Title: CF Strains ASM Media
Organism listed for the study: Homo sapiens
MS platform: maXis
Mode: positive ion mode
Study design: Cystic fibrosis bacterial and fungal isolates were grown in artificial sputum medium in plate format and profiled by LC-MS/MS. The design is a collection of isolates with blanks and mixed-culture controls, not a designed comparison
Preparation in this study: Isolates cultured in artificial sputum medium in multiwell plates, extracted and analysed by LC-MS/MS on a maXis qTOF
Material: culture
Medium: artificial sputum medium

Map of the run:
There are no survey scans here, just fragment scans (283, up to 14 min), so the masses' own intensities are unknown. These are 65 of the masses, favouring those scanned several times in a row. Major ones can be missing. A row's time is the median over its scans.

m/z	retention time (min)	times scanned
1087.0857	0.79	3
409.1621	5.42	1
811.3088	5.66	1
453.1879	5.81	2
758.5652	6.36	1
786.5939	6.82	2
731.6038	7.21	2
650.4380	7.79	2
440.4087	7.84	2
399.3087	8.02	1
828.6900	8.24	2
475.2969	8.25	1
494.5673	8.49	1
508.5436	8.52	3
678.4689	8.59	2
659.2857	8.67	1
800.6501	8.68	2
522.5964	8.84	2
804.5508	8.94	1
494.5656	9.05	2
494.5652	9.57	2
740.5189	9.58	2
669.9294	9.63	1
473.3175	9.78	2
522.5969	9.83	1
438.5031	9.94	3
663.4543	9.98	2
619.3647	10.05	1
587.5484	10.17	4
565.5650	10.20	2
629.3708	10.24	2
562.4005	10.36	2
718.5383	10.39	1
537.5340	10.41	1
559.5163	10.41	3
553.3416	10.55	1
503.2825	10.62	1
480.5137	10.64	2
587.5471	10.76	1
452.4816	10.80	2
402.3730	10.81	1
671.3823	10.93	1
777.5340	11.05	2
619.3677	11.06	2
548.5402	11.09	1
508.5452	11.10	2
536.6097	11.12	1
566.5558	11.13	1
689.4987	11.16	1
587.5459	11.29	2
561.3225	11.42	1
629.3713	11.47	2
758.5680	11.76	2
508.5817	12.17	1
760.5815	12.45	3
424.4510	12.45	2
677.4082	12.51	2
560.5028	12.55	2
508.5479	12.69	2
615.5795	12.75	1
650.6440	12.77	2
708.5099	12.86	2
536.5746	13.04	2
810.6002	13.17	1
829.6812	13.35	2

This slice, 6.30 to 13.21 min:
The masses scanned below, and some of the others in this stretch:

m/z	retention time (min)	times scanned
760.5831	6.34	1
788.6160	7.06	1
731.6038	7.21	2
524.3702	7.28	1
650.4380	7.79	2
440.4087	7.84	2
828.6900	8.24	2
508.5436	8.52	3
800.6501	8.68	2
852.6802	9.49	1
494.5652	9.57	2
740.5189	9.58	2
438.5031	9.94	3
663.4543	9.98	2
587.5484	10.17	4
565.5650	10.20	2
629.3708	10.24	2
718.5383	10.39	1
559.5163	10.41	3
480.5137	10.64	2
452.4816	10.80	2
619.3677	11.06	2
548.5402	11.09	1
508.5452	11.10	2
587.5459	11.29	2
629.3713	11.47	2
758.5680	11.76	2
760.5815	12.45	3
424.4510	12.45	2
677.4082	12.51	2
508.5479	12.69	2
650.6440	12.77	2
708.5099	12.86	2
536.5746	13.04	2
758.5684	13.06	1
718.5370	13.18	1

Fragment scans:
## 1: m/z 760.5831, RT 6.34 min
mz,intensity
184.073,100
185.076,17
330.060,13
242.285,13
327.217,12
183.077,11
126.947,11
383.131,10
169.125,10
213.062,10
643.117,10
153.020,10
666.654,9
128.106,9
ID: Level 3: PC 34:1 | C42H82NO8P | [M+H]+. Only the total of carbons and double bonds is known.
Assigned peaks: m/z 183.077 C6H16O4P+; m/z 184.073 C5H15NO4P+; m/z 242.285 C16H36N+; m/z 327.217 C18H31O5+

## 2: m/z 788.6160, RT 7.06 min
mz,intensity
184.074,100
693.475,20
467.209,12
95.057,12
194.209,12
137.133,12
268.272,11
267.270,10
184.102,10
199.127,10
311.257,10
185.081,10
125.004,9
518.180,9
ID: Level 3: PC 36:1 | C44H86NO8P | [M+H]+.
Assigned peaks: m/z 137.133 C10H17+; m/z 185.081 C9H13O4+; m/z 267.270 C18H35O+; m/z 311.257 C19H35O3+

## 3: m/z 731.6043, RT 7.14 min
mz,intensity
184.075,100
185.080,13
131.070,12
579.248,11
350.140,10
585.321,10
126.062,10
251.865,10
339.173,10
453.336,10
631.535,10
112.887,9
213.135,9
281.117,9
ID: SM 36:1;O2, C41H83N2O6P, [M+H]+; sphingomyelin by its class-specific fragments. Only the total of carbons and double bonds is known.
Assigned peaks: m/z 131.070 C6H11O3+; m/z 213.135 C7H22N2O3P+; m/z 453.336 C23H50O6P+

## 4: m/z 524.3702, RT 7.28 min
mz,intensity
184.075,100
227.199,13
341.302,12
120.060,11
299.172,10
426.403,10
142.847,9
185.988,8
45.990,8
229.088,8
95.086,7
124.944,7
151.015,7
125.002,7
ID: Ion formula C26H55NO7P+; adduct and structure open. Estimated probability 0.98. Class: Glycerophospholipids.
Assigned peaks: m/z 95.086 C7H11+; m/z 151.015 C4H8O4P+; m/z 184.075 C12H10NO+

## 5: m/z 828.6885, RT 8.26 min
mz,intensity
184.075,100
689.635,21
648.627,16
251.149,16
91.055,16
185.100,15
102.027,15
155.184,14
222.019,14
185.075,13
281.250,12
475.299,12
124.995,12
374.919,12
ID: Lipid: PC O-40:2 (C48H94NO7P, [M+H]+).
Assigned peaks: m/z 91.055 C7H7+; m/z 184.075 C12H10NO+; m/z 648.627 C42H82NO3+

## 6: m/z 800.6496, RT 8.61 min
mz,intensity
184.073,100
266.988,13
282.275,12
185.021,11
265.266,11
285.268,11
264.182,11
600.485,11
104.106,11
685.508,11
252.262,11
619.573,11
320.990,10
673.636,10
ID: Level 3: PC O-38:2 | C46H90NO7P | [M+H]+. Only the total of carbons and double bonds is known.
Assigned peaks: m/z 104.106 C5H14NO+; m/z 184.073 C5H15NO4P+; m/z 185.021 C4H10O6P+

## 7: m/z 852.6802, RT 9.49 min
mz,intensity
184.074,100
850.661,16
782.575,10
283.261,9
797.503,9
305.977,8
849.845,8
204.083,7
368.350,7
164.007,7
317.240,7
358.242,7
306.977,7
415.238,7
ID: [M+H]+ of PC O-42:4, C50H94NO7P (rule-based lipid annotation). Only the total of carbons and double bonds is known.
Assigned peaks: m/z 368.350 C23H46NO2+; m/z 415.238 C25H36O3P+

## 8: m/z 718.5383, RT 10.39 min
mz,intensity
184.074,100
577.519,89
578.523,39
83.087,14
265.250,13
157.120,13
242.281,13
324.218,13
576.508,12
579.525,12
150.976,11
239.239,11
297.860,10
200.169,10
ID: Ion formula C39H77NO8P+; adduct and structure open. Estimated probability 0.98. Class: Glycerophospholipids.
Assigned peaks: m/z 184.074 C5H15NO4P+; m/z 265.250 C18H33O+; m/z 324.218 C18H30NO4+; m/z 576.508 C33H71NO4P+; m/z 577.519 C37H69O4+

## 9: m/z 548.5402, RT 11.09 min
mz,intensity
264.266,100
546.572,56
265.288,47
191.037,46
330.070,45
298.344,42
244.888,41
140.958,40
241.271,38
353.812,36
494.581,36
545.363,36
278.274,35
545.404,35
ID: ceramide; Cer 18:1;O2/18:0; C36H71NO3; [M+H-H2O]+.
Assigned peaks: m/z 265.288 C19H37+

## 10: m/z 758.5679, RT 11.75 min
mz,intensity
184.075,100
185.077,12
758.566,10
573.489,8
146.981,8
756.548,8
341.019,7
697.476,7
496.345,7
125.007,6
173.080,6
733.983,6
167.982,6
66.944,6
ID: Lipid PC 34:2 (C42H80NO8P, [M+H]+); chains and positions are not fixed. Estimated probability 1.00.
Assigned peaks: m/z 173.080 C8H13O4+; m/z 573.489 C37H65O4+; m/z 758.566 C42H81NO8P+ precursor

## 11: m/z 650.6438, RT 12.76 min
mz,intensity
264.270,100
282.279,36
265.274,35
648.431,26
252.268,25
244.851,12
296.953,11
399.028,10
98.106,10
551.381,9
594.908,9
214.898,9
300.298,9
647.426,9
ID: [M+H]+ of Cer 18:1;O2/24:0, C42H83NO3 (rule-based lipid annotation). Double-bond positions are not determined.
Assigned peaks: m/z 252.268 C17H34N+; m/z 264.270 C18H34N+; m/z 282.279 C18H36NO+

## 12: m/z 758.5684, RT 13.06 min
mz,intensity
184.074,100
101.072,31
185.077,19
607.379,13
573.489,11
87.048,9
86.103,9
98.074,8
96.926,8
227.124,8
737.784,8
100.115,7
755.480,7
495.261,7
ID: [M+H]+ of PC 34:2, C42H80NO8P (rule-based lipid annotation).
Assigned peaks: m/z 184.074 C5H15NO4P+; m/z 573.489 C37H65O4+

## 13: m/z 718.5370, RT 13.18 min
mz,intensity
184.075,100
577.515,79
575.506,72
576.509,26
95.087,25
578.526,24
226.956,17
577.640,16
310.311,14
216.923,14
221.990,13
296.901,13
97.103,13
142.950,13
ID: Ion formula C39H77NO8P+; adduct and structure open. Estimated probability 0.99. Class: Glycerophospholipids.
Assigned peaks: m/z 95.087 C7H11+; m/z 310.311 C20H40NO+; m/z 575.506 C37H67O4+; m/z 577.515 C37H69O4+; m/z 578.526 C33H73NO4P+

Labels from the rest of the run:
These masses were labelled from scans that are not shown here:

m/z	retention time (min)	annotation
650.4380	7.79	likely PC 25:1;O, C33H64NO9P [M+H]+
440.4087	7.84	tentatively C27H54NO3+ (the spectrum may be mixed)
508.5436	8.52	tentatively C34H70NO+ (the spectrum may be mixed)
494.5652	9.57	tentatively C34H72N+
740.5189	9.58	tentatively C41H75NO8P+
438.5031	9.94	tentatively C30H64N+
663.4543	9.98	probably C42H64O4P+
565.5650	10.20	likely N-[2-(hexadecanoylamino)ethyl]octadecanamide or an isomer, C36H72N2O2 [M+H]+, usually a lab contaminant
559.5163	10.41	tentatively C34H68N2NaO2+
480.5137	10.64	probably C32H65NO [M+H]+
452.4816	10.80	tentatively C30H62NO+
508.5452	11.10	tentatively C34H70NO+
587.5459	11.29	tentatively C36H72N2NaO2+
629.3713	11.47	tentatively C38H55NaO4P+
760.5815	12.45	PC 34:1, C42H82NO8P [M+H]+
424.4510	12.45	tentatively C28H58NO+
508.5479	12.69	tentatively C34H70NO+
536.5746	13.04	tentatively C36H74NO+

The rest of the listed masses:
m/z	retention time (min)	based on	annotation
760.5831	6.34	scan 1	PC 34:1, C42H82NO8P [M+H]+
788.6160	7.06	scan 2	PC 36:1, C44H86NO8P [M+H]+
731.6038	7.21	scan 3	SM 36:1;O2, C41H83N2O6P [M+H]+
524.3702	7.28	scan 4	C26H55NO7P+
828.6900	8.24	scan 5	PC O-40:2, C48H94NO7P [M+H]+
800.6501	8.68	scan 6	PC O-38:2, C46H90NO7P [M+H]+
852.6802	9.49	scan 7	PC O-42:4, C50H94NO7P [M+H]+
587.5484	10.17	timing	probably [M+Na]+ of the molecule that gives 565.5650 (likely N-[2-(hexadecanoylamino)ethyl]octadecanamide or an isomer), usually a lab contaminant
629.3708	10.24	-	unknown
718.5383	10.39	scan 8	C39H77NO8P+
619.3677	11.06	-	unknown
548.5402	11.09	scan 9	Cer 18:1;O2/18:0, C36H71NO3 [M+H-H2O]+
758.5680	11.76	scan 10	PC 34:2, C42H80NO8P [M+H]+
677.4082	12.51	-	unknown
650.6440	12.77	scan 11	Cer 18:1;O2/24:0, C42H83NO3 [M+H]+
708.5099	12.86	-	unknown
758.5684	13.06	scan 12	PC 34:2, C42H80NO8P [M+H]+
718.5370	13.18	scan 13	C39H77NO8P+

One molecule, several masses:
- At 10.20 min, 2 masses probably come from one molecule, likely N-[2-(hexadecanoylamino)ethyl]octadecanamide or an isomer (C36H72N2O2), usually a lab contaminant: 565.5650 [M+H]+ and 587.5484 [M+Na]+.